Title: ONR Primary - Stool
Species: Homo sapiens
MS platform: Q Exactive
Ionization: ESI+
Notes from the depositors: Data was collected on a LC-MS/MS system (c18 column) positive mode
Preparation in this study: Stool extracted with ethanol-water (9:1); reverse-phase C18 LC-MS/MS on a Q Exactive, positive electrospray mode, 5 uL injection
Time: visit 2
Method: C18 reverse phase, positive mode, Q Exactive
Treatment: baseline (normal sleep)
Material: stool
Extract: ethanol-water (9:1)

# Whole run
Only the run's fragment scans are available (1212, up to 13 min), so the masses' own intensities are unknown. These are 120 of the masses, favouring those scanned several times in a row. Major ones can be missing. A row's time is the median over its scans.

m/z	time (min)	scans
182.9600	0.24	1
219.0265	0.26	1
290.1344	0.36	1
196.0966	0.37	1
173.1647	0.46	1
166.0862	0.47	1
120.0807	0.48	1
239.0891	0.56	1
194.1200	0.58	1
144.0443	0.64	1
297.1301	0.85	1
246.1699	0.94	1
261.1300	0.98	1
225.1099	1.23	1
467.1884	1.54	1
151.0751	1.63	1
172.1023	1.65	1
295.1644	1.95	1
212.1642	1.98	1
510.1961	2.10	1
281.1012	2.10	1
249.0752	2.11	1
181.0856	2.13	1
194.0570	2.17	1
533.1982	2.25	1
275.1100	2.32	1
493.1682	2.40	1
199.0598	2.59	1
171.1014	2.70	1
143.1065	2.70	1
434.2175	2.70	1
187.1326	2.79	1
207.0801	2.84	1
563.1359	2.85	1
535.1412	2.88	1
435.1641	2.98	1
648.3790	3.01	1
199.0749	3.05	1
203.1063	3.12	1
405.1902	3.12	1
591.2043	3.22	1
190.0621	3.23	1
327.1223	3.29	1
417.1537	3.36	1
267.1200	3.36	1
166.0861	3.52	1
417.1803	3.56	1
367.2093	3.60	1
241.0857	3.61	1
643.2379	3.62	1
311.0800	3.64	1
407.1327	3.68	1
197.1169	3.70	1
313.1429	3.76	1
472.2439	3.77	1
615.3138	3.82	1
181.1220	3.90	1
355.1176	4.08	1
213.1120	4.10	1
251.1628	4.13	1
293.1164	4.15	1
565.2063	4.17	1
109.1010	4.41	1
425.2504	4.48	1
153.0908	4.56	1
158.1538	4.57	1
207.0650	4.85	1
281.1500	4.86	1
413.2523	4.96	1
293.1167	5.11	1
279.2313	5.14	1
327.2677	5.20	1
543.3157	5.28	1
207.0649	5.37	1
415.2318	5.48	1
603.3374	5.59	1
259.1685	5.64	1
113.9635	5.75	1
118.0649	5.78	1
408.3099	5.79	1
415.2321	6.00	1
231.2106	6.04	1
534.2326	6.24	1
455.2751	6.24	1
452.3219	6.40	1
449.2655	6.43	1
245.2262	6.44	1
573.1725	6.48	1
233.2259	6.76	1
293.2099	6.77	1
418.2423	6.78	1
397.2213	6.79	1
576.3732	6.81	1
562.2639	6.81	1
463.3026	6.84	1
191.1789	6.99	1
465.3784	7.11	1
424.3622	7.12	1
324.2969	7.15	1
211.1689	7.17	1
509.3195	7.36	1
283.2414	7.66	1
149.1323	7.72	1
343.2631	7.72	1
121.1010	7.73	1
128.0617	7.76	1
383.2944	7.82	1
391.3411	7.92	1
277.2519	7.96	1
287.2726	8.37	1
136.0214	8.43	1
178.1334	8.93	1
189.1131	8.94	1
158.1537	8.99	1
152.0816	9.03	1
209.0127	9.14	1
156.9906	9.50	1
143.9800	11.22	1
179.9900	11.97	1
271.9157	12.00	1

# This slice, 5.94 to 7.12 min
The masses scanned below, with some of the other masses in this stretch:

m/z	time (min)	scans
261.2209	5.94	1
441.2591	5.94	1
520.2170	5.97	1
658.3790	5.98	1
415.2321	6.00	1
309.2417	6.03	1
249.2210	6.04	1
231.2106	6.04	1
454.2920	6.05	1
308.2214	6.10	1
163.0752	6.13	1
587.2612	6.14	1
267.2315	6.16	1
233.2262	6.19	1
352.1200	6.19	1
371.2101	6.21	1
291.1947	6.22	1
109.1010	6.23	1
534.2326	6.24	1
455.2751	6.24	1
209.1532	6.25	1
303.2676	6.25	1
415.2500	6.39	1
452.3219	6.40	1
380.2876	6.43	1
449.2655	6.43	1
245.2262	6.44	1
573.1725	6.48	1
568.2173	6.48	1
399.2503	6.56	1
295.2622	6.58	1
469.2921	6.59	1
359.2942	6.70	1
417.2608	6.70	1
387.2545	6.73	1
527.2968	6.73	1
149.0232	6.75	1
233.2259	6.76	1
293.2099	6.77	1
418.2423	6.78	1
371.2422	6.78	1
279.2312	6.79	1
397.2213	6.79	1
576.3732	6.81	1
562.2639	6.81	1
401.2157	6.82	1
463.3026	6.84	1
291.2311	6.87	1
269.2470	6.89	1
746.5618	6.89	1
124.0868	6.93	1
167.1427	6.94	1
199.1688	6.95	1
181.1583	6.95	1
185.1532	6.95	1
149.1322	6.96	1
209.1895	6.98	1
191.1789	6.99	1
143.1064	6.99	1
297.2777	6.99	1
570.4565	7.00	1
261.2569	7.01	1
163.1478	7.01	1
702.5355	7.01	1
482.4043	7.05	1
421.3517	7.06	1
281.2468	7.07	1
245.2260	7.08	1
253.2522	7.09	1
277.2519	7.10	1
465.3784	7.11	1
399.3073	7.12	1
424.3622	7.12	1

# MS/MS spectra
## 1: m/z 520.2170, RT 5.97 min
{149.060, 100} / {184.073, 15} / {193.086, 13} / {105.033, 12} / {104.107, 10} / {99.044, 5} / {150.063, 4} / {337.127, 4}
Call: The ion is C26H34NO10+. Likely class: Benzene and substituted derivatives.
Fragment ions: 99.044 = C5H7O2+; 105.033 = C7H5O+; 149.060 = C9H9O2+; 193.086 = C11H13O3+

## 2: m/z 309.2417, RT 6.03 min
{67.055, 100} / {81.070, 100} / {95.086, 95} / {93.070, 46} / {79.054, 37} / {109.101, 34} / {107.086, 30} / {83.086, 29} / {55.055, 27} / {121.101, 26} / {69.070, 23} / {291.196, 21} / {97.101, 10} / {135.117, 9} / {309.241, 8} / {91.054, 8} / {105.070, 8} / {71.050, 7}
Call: The ion is C19H33O3+.
Fragment ions: 55.055 = C4H7+; 67.055 = C5H7+; 69.070 = C5H9+; 71.050 = C4H7O+; 79.054 = C6H7+; 81.070 = C6H9+; 83.086 = C6H11+; 91.054 = C7H7+; 93.070 = C7H9+; 95.086 = C7H11+; 97.101 = C7H13+; 105.070 = C8H9+; 107.086 = C8H11+; 109.101 = C8H13+; 121.101 = C9H13+ (loss of C10H20O3); 135.117 = C10H15+ (loss of C9H18O3); 309.241 = C19H33O3+ (precursor)

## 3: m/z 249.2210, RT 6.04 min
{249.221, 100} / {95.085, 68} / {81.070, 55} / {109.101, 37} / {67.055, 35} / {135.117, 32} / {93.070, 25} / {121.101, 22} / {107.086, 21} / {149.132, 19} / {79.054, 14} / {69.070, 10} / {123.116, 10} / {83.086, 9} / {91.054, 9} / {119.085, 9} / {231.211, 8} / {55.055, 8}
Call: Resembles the [M+H-H2O]+ spectrum of FA 16:1 (m/z 237.2213); the precursor differs by +C. Ion formula C17H29O+.
Fragment ions: 55.055 = C4H7+ (loss of C13H22O); 67.055 = C5H7+ (loss of C12H22O); 69.070 = C5H9+ (loss of C12H20O); 79.054 = C6H7+ (loss of C11H22O); 81.070 = C6H9+ (loss of C11H20O); 83.086 = C6H11+ (loss of C11H18O); 91.054 = C7H7+ (loss of C10H22O); 93.070 = C7H9+ (loss of C10H20O); 95.085 = C7H11+ (loss of C10H18O); 107.086 = C8H11+ (loss of C9H18O); 109.101 = C8H13+ (loss of C9H16O); 119.085 = C9H11+ (loss of C8H18O); 121.101 = C9H13+ (loss of C8H16O); 123.116 = C9H15+ (loss of C8H14O); 135.117 = C10H15+ (loss of C7H14O); 149.132 = C11H17+ (loss of C6H12O); 231.211 = C17H27+ (loss of H2O); 249.221 = C17H29O+ (precursor)

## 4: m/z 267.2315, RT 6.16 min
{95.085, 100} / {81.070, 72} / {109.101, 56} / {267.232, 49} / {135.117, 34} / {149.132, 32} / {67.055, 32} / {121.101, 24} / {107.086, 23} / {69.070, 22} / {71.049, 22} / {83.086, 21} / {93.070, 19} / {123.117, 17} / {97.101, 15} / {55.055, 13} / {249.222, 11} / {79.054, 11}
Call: The ion is C17H31O2+.
Fragment ions: 55.055 = C4H7+; 67.055 = C5H7+; 69.070 = C5H9+ (loss of C12H22O2); 71.049 = C4H7O+ (loss of C13H24O); 79.054 = C6H7+ (loss of C11H24O2); 81.070 = C6H9+ (loss of C11H22O2); 83.086 = C6H11+ (loss of C11H20O2); 93.070 = C7H9+ (loss of C10H22O2); 95.085 = C7H11+ (loss of C10H20O2); 97.101 = C7H13+ (loss of C10H18O2); 107.086 = C8H11+ (loss of C9H20O2); 109.101 = C8H13+ (loss of C9H18O2); 121.101 = C9H13+ (loss of C8H18O2); 123.117 = C9H15+ (loss of C8H16O2); 135.117 = C10H15+ (loss of C7H16O2); 149.132 = C11H17+ (loss of C6H14O2); 249.222 = C17H29O+ (loss of H2O); 267.232 = C17H31O2+ (precursor)

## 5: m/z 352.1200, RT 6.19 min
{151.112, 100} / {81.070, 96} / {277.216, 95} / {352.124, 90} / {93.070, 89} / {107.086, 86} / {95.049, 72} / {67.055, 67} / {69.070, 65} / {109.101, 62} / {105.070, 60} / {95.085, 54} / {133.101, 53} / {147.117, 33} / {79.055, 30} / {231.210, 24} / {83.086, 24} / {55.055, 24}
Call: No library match. No confident formula. Low-mass fragments fit 151.112 C10H15O+, 147.117 C11H15+, 133.101 C10H13+, 109.101 C8H13+, 107.086 C8H11+, 105.070 C8H9+, 95.085 C7H11+, 95.049 C6H7O+, 93.070 C7H9+, 83.086 C6H11+, 81.070 C6H9+, 79.055 C6H7+, 69.070 C5H9+, 67.055 C5H7+, 55.055 C4H7+.

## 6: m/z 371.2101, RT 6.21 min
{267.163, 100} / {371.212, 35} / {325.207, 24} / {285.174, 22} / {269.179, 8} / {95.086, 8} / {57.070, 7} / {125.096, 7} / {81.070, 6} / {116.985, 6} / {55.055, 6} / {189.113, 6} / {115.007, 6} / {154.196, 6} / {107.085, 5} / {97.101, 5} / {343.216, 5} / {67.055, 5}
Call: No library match. No confident formula. Low-mass fragments fit 125.096 C8H13O+, 107.085 C8H11+, 95.086 C7H11+, 81.070 C6H9+.

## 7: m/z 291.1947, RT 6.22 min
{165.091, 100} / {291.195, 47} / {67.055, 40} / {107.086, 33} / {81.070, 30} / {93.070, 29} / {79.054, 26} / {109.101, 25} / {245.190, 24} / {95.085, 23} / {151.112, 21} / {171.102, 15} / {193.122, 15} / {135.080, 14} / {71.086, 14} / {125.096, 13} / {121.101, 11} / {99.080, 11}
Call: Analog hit: FA 18:3;O | [M+H-H2O]+ | delta +13.9793 | +O -H2. Ion formula C18H27O3+. Treat the relationship as a lead only.
Fragment ions: 67.055 = C5H7+; 71.086 = C5H11+; 79.054 = C6H7+; 81.070 = C6H9+; 93.070 = C7H9+ (loss of C11H18O3); 95.085 = C7H11+ (loss of C11H16O3); 99.080 = C6H11O+ (loss of C12H16O2); 107.086 = C8H11+ (loss of C10H16O3); 109.101 = C8H13+ (loss of C10H14O3); 121.101 = C9H13+ (loss of C9H14O3); 125.096 = C8H13O+ (loss of C10H14O2); 135.080 = C9H11O+ (loss of C9H16O2); 151.112 = C10H15O+ (loss of C8H12O2); 165.091 = C10H13O2+ (loss of C8H14O); 193.122 = C12H17O2+ (loss of C6H10O); 245.190 = C17H25O+ (loss of CH2O2); 291.195 = C18H27O3+ (precursor)

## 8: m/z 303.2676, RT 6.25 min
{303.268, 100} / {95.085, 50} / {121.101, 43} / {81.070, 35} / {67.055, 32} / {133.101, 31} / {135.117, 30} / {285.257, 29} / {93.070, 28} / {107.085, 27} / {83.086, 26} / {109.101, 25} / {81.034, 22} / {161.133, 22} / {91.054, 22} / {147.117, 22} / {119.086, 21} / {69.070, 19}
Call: The ion is C21H35O+.
Fragment ions: 67.055 = C5H7+; 69.070 = C5H9+; 81.034 = C5H5O+; 81.070 = C6H9+; 83.086 = C6H11+; 91.054 = C7H7+; 93.070 = C7H9+; 95.085 = C7H11+; 107.085 = C8H11+ (loss of C13H24O); 109.101 = C8H13+ (loss of C13H22O); 119.086 = C9H11+ (loss of C12H24O); 121.101 = C9H13+ (loss of C12H22O); 133.101 = C10H13+ (loss of C11H22O); 135.117 = C10H15+ (loss of C11H20O); 147.117 = C11H15+ (loss of C10H20O); 161.133 = C12H17+ (loss of C9H18O); 285.257 = C21H33+ (loss of H2O); 303.268 = C21H35O+ (precursor)

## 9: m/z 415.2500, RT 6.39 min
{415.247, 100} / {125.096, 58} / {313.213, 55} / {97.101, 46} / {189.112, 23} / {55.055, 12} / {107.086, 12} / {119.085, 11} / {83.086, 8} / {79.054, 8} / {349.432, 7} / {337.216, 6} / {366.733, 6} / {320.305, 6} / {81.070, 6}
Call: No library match. No confident formula. Low-mass fragments fit 125.096 C8H13O+, 119.085 C9H11+, 107.086 C8H11+, 97.101 C7H13+, 83.086 C6H11+, 81.070 C6H9+, 79.054 C6H7+, 55.055 C4H7+.

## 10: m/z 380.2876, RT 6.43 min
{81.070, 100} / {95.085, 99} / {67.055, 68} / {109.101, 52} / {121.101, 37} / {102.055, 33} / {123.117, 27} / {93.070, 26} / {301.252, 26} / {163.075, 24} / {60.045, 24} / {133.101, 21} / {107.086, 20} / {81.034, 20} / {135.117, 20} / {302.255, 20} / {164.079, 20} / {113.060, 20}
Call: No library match. No confident formula. Low-mass fragments fit 135.117 C10H15+, 133.101 C10H13+, 123.117 C9H15+, 121.101 C9H13+, 113.060 C6H9O2+, 109.101 C8H13+, 107.086 C8H11+, 102.055 C4H8NO2+, 95.085 C7H11+, 93.070 C7H9+, 81.070 C6H9+, 81.034 C5H5O+, 67.055 C5H7+, 60.045 C2H6NO+.

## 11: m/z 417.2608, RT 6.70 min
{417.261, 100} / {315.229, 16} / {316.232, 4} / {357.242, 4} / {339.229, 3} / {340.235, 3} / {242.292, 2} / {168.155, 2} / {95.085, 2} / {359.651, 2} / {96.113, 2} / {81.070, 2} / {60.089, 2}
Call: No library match. Candidate ion formulas, none certain: C23H38NaO5+, score 0.17. Low-mass fragments fit 95.085 C7H11+, 81.070 C6H9+.

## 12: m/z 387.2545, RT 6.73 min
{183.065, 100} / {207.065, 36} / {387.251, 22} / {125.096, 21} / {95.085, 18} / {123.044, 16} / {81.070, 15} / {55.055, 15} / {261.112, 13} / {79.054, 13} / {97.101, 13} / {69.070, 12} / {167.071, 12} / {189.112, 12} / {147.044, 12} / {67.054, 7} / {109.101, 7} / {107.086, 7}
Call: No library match. No confident formula. Low-mass fragments fit 167.071 C9H11O3+, 125.096 C8H13O+, 123.044 C7H7O2+, 109.101 C8H13+, 107.086 C8H11+, 97.101 C7H13+, 95.085 C7H11+, 81.070 C6H9+, 79.054 C6H7+, 69.070 C5H9+, 67.054 C5H7+, 55.055 C4H7+.

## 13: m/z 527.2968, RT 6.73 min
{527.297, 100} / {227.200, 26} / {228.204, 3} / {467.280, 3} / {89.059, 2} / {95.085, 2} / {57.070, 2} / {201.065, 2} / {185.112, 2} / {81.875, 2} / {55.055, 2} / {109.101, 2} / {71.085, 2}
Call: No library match. No confident formula. Low-mass fragments fit 109.101 C8H13+, 95.085 C7H11+, 89.059 C4H9O2+, 71.085 C5H11+, 57.070 C4H9+.

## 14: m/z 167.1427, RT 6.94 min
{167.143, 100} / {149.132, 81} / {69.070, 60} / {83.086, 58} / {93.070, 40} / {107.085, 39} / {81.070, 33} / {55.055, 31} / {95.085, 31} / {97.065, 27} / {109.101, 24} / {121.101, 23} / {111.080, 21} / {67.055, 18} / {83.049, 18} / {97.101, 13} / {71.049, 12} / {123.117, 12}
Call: The ion is C11H19O+.
Fragment ions: 55.055 = C4H7+ (loss of C7H12O); 67.055 = C5H7+ (loss of C6H12O); 69.070 = C5H9+ (loss of C6H10O); 71.049 = C4H7O+ (loss of C7H12); 81.070 = C6H9+ (loss of C5H10O); 83.049 = C5H7O+ (loss of C6H12); 83.086 = C6H11+ (loss of C5H8O); 93.070 = C7H9+ (loss of C4H10O); 95.085 = C7H11+ (loss of C4H8O); 97.065 = C6H9O+ (loss of C5H10); 97.101 = C7H13+ (loss of C4H6O); 107.085 = C8H11+ (loss of C3H8O); 109.101 = C8H13+ (loss of C3H6O); 111.080 = C7H11O+ (loss of C4H8); 121.101 = C9H13+ (loss of C2H6O); 123.117 = C9H15+ (loss of C2H4O); 149.132 = C11H17+ (loss of H2O); 167.143 = C11H19O+ (precursor)

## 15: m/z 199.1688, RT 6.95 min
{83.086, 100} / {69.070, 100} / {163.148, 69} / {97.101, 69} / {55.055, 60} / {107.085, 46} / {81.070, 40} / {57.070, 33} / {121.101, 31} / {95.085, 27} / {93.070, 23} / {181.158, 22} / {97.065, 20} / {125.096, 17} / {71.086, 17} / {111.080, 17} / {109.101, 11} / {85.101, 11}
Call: The ion is C12H23O2+.
Fragment ions: 55.055 = C4H7+ (loss of C8H16O2); 57.070 = C4H9+ (loss of C8H14O2); 69.070 = C5H9+ (loss of C7H14O2); 71.086 = C5H11+ (loss of C7H12O2); 81.070 = C6H9+ (loss of C6H14O2); 83.086 = C6H11+ (loss of C6H12O2); 85.101 = C6H13+ (loss of C6H10O2); 93.070 = C7H9+; 95.085 = C7H11+ (loss of C5H12O2); 97.065 = C6H9O+ (loss of C6H14O); 97.101 = C7H13+ (loss of C5H10O2); 107.085 = C8H11+; 109.101 = C8H13+ (loss of C4H10O2); 111.080 = C7H11O+ (loss of C5H12O); 121.101 = C9H13+; 125.096 = C8H13O+ (loss of C4H10O); 163.148 = C12H19+ (loss of 2 H2O); 181.158 = C12H21O+ (loss of H2O)

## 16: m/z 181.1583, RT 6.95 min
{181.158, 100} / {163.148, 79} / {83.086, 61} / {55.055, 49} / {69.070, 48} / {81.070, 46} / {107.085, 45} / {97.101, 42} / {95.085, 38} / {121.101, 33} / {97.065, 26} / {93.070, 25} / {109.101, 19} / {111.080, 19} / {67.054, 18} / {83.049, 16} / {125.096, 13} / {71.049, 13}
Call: The ion is C12H21O+.
Fragment ions: 55.055 = C4H7+ (loss of C8H14O); 67.054 = C5H7+ (loss of C7H14O); 69.070 = C5H9+ (loss of C7H12O); 71.049 = C4H7O+ (loss of C8H14); 81.070 = C6H9+ (loss of C6H12O); 83.049 = C5H7O+ (loss of C7H14); 83.086 = C6H11+ (loss of C6H10O); 93.070 = C7H9+ (loss of C5H12O); 95.085 = C7H11+ (loss of C5H10O); 97.065 = C6H9O+ (loss of C6H12); 97.101 = C7H13+ (loss of C5H8O); 107.085 = C8H11+ (loss of C4H10O); 109.101 = C8H13+ (loss of C4H8O); 111.080 = C7H11O+ (loss of C5H10); 121.101 = C9H13+ (loss of C3H8O); 125.096 = C8H13O+ (loss of C4H8); 163.148 = C12H19+ (loss of H2O); 181.158 = C12H21O+ (precursor)

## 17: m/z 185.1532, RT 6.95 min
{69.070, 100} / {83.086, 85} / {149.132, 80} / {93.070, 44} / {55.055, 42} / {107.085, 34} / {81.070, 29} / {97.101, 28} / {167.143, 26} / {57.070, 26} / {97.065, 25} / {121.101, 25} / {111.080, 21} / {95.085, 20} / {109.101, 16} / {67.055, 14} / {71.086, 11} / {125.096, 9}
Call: Likely delta-Undecalactone, CCCCCCC1CCCC(=O)O1 or a close isomer (C11H20O2, [M+H]+).
Fragment ions: 55.055 = C4H7+ (loss of C7H14O2); 57.070 = C4H9+ (loss of C7H12O2); 67.055 = C5H7+ (loss of C6H14O2); 69.070 = C5H9+ (loss of C6H12O2); 71.086 = C5H11+ (loss of C6H10O2); 81.070 = C6H9+ (loss of C5H12O2); 83.086 = C6H11+ (loss of C5H10O2); 93.070 = C7H9+; 95.085 = C7H11+ (loss of C4H10O2); 97.065 = C6H9O+ (loss of C5H12O); 97.101 = C7H13+ (loss of C4H8O2); 107.085 = C8H11+; 109.101 = C8H13+ (loss of C3H8O2); 111.080 = C7H11O+ (loss of C4H10O); 121.101 = C9H13+; 125.096 = C8H13O+ (loss of C3H8O); 149.132 = C11H17+ (loss of 2 H2O); 167.143 = C11H19O+ (loss of H2O)
Candidates, with the chance of each: delta-Undecalactone, CCCCCCC1CCCC(=O)O1 as [M+H]+: 0.31; 11-hydroxyundecanoic acid, O=C(O)CCCCCCCCCCO as [M+H-H2O]+: 0.06; CCCCCCC1(C)CCC(=O)O1 as [M+H]+: 0.04; not listed: 0.59

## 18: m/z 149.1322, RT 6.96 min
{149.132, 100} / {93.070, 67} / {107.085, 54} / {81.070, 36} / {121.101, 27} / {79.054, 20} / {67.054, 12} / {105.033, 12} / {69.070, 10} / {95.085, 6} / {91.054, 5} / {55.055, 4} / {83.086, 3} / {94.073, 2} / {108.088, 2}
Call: Elutes with scan 17, and the two masses fit one molecule, C11H20O2, as [M+H]+ there and [M+H-2H2O]+ here. So this ion is probably C11H17+.
Fragment ions: 55.055 = C4H7+ (loss of C7H10); 67.054 = C5H7+ (loss of C6H10); 69.070 = C5H9+ (loss of C6H8); 79.054 = C6H7+ (loss of C5H10); 81.070 = C6H9+ (loss of C5H8); 83.086 = C6H11+ (loss of C5H6); 91.054 = C7H7+ (loss of C4H10); 93.070 = C7H9+ (loss of C4H8); 95.085 = C7H11+ (loss of C4H6); 107.085 = C8H11+ (loss of C3H6); 121.101 = C9H13+ (loss of C2H4); 149.132 = C11H17+ (precursor)

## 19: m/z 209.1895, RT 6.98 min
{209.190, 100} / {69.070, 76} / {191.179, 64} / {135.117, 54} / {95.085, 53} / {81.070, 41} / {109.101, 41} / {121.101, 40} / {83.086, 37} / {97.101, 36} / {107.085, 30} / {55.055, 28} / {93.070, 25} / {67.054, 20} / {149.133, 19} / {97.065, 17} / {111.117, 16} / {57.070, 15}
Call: The ion is C14H25O+. Likely class: Fatty Acyls.
Fragment ions: 55.055 = C4H7+ (loss of C10H18O); 57.070 = C4H9+ (loss of C10H16O); 67.054 = C5H7+ (loss of C9H18O); 69.070 = C5H9+ (loss of C9H16O); 81.070 = C6H9+ (loss of C8H16O); 83.086 = C6H11+ (loss of C8H14O); 93.070 = C7H9+ (loss of C7H16O); 95.085 = C7H11+ (loss of C7H14O); 97.065 = C6H9O+ (loss of C8H16); 97.101 = C7H13+ (loss of C7H12O); 107.085 = C8H11+ (loss of C6H14O); 109.101 = C8H13+ (loss of C6H12O); 111.117 = C8H15+ (loss of C6H10O); 121.101 = C9H13+ (loss of C5H12O); 135.117 = C10H15+ (loss of C4H10O); 149.133 = C11H17+ (loss of C3H8O); 191.179 = C14H23+ (loss of H2O); 209.190 = C14H25O+ (precursor)

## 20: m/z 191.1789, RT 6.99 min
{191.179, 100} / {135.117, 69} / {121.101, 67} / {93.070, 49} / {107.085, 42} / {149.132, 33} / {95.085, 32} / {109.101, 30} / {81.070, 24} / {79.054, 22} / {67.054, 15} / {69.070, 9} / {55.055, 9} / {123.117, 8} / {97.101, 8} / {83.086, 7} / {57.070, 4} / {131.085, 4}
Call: The ion is C14H23+.
Fragment ions: 55.055 = C4H7+ (loss of C10H16); 57.070 = C4H9+ (loss of C10H14); 67.054 = C5H7+ (loss of C9H16); 69.070 = C5H9+ (loss of C9H14); 79.054 = C6H7+ (loss of C8H16); 81.070 = C6H9+ (loss of C8H14); 83.086 = C6H11+ (loss of C8H12); 93.070 = C7H9+ (loss of C7H14); 95.085 = C7H11+ (loss of C7H12); 97.101 = C7H13+ (loss of C7H10); 107.085 = C8H11+ (loss of C6H12); 109.101 = C8H13+ (loss of C6H10); 121.101 = C9H13+ (loss of C5H10); 123.117 = C9H15+ (loss of C5H8); 135.117 = C10H15+ (loss of C4H8); 149.132 = C11H17+ (loss of C3H6); 191.179 = C14H23+ (precursor)

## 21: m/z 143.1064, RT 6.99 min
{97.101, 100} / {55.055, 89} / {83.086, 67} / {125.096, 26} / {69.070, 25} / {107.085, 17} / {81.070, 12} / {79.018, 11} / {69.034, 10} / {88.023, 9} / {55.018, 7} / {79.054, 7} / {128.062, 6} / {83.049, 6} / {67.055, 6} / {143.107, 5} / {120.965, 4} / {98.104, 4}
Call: Likely formula C8H14O2 ([M+H]+, ion C8H15O2+).
Fragment ions: 55.018 = C3H3O+ (loss of C5H12O); 55.055 = C4H7+ (loss of C4H8O2); 67.055 = C5H7+ (loss of C3H8O2); 69.034 = C4H5O+ (loss of C4H10O); 69.070 = C5H9+ (loss of C3H6O2); 79.054 = C6H7+; 81.070 = C6H9+ (loss of C2H6O2); 83.049 = C5H7O+ (loss of C3H8O); 83.086 = C6H11+ (loss of C2H4O2); 97.101 = C7H13+ (loss of CH2O2); 107.085 = C8H11+ (loss of 2 H2O); 125.096 = C8H13O+ (loss of H2O); 143.107 = C8H15O2+ (precursor)
Candidates for C8H14O2 [M+H]+, with the chance of each: CCCC1CCCC(=O)O1: 0.26; gamma-Octanolactone, CCCCC1CCC(=O)O1: 0.13; 6,6-dimethyloxepan-2-one, CC1(C)CCCC(=O)OC1: 0.03; not listed: 0.58

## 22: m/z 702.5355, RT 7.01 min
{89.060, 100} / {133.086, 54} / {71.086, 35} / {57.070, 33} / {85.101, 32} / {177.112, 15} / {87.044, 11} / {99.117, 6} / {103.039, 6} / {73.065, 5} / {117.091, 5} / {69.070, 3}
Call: Likely formula C35H72O12 ([M+NH4]+, ion C35H76NO12+). Likely class: Organooxygen compounds.
Fragment ions: 57.070 = C4H9+; 71.086 = C5H11+; 73.065 = C4H9O+; 85.101 = C6H13+; 87.044 = C4H7O2+; 89.060 = C4H9O2+; 99.117 = C7H15+; 103.039 = C4H7O3+; 117.091 = C6H13O2+; 133.086 = C6H13O3+; 177.112 = C8H17O4+

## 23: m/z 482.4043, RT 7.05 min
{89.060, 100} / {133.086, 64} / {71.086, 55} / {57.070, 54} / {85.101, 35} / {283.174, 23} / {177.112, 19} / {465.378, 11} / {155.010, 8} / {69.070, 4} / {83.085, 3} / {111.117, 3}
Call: Likely formula C25H52O7 ([M+NH4]+, ion C25H56NO7+). Likely class: Organooxygen compounds.
Fragment ions: 57.070 = C4H9+; 69.070 = C5H9+; 71.086 = C5H11+; 85.101 = C6H13+; 283.174 = C12H27O7+ (loss of C13H29N); 465.378 = C25H53O7+ (loss of NH3)

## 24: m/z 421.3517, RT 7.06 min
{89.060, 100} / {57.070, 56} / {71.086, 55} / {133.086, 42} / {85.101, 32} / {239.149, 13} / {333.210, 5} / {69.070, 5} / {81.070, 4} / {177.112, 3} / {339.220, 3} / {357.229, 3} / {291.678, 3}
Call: Likely formula C23H48O6 ([M+H]+, ion C23H49O6+). Likely class: Organooxygen compounds.
Fragment ions: 57.070 = C4H9+; 69.070 = C5H9+; 71.086 = C5H11+; 85.101 = C6H13+; 239.149 = C10H23O6+ (loss of C13H26)

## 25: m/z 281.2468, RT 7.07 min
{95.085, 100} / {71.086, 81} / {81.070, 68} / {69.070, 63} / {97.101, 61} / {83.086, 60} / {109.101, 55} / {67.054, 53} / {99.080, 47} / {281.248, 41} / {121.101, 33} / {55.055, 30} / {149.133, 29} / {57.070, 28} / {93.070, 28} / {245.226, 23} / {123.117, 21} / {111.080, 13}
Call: The ion is C18H33O2+. Likely class: Fatty Acyls.
Fragment ions: 55.055 = C4H7+; 57.070 = C4H9+; 67.054 = C5H7+; 69.070 = C5H9+; 71.086 = C5H11+; 81.070 = C6H9+; 83.086 = C6H11+ (loss of C12H22O2); 93.070 = C7H9+ (loss of C11H24O2); 95.085 = C7H11+ (loss of C11H22O2); 97.101 = C7H13+ (loss of C11H20O2); 99.080 = C6H11O+ (loss of C12H22O); 109.101 = C8H13+ (loss of C10H20O2); 111.080 = C7H11O+ (loss of C11H22O); 121.101 = C9H13+ (loss of C9H20O2); 123.117 = C9H15+ (loss of C9H18O2); 149.133 = C11H17+ (loss of C7H16O2); 245.226 = C18H29+ (loss of 2 H2O); 281.248 = C18H33O2+ (precursor)

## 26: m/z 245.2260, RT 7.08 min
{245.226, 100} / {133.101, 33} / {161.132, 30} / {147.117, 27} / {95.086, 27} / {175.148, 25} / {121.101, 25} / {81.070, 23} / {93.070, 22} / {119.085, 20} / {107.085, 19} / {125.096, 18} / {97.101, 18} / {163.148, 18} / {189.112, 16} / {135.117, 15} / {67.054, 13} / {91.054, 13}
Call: The ion is C18H29+.
Fragment ions: 67.054 = C5H7+ (loss of C13H22); 81.070 = C6H9+ (loss of C12H20); 91.054 = C7H7+ (loss of C11H22); 93.070 = C7H9+ (loss of C11H20); 95.086 = C7H11+ (loss of C11H18); 97.101 = C7H13+ (loss of C11H16); 107.085 = C8H11+ (loss of C10H18); 119.085 = C9H11+ (loss of C9H18); 121.101 = C9H13+ (loss of C9H16); 133.101 = C10H13+ (loss of C8H16); 135.117 = C10H15+ (loss of C8H14); 147.117 = C11H15+ (loss of C7H14); 161.132 = C12H17+ (loss of C6H12); 163.148 = C12H19+ (loss of C6H10); 175.148 = C13H19+ (loss of C5H10); 245.226 = C18H29+ (precursor)

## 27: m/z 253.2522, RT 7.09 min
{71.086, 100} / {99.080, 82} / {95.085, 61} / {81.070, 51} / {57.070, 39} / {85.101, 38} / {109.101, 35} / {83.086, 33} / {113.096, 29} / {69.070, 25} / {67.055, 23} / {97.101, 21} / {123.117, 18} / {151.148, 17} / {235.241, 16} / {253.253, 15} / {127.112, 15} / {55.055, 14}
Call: The ion is C17H33O+.
Fragment ions: 55.055 = C4H7+ (loss of C13H26O); 57.070 = C4H9+ (loss of C13H24O); 67.055 = C5H7+ (loss of C12H26O); 69.070 = C5H9+ (loss of C12H24O); 71.086 = C5H11+ (loss of C12H22O); 81.070 = C6H9+ (loss of C11H24O); 83.086 = C6H11+ (loss of C11H22O); 85.101 = C6H13+ (loss of C11H20O); 95.085 = C7H11+ (loss of C10H22O); 97.101 = C7H13+ (loss of C10H20O); 99.080 = C6H11O+ (loss of C11H22); 109.101 = C8H13+ (loss of C9H20O); 113.096 = C7H13O+ (loss of C10H20); 123.117 = C9H15+ (loss of C8H18O); 127.112 = C8H15O+ (loss of C9H18); 151.148 = C11H19+ (loss of C6H14O); 253.253 = C17H33O+ (precursor)

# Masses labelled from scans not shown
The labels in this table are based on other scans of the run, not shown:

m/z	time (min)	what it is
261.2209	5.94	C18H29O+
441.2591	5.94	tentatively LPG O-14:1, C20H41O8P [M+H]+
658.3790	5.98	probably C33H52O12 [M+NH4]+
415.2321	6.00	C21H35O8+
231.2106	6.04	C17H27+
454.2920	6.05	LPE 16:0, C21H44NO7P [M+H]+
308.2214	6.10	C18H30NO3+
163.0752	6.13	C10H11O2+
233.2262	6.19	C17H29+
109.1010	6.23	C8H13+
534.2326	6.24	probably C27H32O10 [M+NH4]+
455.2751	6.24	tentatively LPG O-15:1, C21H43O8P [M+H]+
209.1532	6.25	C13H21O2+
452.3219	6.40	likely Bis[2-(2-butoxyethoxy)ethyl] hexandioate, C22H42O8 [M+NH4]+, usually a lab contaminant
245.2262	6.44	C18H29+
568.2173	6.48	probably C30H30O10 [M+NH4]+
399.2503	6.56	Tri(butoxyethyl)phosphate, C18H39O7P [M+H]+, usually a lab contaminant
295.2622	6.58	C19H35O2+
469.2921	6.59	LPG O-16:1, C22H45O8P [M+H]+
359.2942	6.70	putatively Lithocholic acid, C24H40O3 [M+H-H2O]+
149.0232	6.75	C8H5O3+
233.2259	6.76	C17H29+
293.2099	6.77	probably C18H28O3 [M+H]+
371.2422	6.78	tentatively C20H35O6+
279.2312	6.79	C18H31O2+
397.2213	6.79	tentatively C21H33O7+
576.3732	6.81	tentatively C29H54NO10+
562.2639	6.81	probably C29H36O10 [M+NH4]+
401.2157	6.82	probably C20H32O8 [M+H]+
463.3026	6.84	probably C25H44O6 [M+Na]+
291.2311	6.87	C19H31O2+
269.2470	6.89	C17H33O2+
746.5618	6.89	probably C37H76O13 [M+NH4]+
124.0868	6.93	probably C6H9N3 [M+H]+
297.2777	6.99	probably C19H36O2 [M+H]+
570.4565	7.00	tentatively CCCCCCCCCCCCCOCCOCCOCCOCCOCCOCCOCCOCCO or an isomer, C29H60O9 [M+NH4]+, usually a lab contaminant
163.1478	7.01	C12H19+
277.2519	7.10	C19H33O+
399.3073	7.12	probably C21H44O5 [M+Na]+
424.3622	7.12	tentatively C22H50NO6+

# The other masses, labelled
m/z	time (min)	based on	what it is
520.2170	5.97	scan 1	C26H34NO10+
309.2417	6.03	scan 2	C19H33O3+
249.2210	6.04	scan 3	C17H29O+
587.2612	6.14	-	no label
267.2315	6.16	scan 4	C17H31O2+
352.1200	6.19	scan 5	no label
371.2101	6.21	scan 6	no label
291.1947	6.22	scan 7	C18H27O3+
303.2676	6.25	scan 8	C21H35O+
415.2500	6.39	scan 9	no label
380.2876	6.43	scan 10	no label
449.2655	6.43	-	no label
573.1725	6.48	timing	probably [M+Na]+ of the molecule that gives 568.2173 (C30H30O10)
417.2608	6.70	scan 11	no label
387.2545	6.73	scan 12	no label
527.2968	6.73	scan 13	no label
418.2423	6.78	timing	probably [M+NH4]+ of the molecule that gives 401.2157 (C20H32O8)
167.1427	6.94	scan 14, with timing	probably [M+H-H2O]+ of the molecule that gives 185.1532 (likely delta-Undecalactone or an isomer)
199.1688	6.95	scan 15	C12H23O2+
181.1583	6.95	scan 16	C12H21O+
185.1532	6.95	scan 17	likely delta-Undecalactone or an isomer, C11H20O2 [M+H]+
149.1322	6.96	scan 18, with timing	probably [M+H-2H2O]+ of the molecule that gives 185.1532 (likely delta-Undecalactone or an isomer)
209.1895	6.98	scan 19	C14H25O+
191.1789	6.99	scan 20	C14H23+
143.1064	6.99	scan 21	probably C8H14O2 [M+H]+
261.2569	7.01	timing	probably [M+H-2H2O]+ of the molecule that gives 297.2777 (C19H36O2)
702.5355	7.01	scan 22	probably C35H72O12 [M+NH4]+
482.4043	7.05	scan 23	probably C25H52O7 [M+NH4]+
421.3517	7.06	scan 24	probably C23H48O6 [M+H]+
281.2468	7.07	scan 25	C18H33O2+
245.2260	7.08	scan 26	C18H29+
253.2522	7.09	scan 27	C17H33O+
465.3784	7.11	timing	probably [M+H]+ of the molecule that gives 482.4043 (C25H52O7)

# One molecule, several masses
- At 6.48 min, 2 masses probably come from one molecule, C30H30O10: 568.2173 [M+NH4]+ and 573.1725 [M+Na]+.
- At 6.82 min, 2 masses probably come from one molecule, C20H32O8: 401.2157 [M+H]+ and 418.2423 [M+NH4]+.
- At 6.95 min, 3 masses probably come from one molecule, likely delta-Undecalactone or an isomer (C11H20O2): 185.1532 [M+H]+, 167.1427 [M+H-H2O]+ and 149.1322 [M+H-2H2O]+.
- At 6.99 min, 2 masses probably come from one molecule, C19H36O2: 297.2777 [M+H]+ and 261.2569 [M+H-2H2O]+.
- At 7.05 min, 2 masses probably come from one molecule, C25H52O7: 482.4043 [M+NH4]+ and 465.3784 [M+H]+.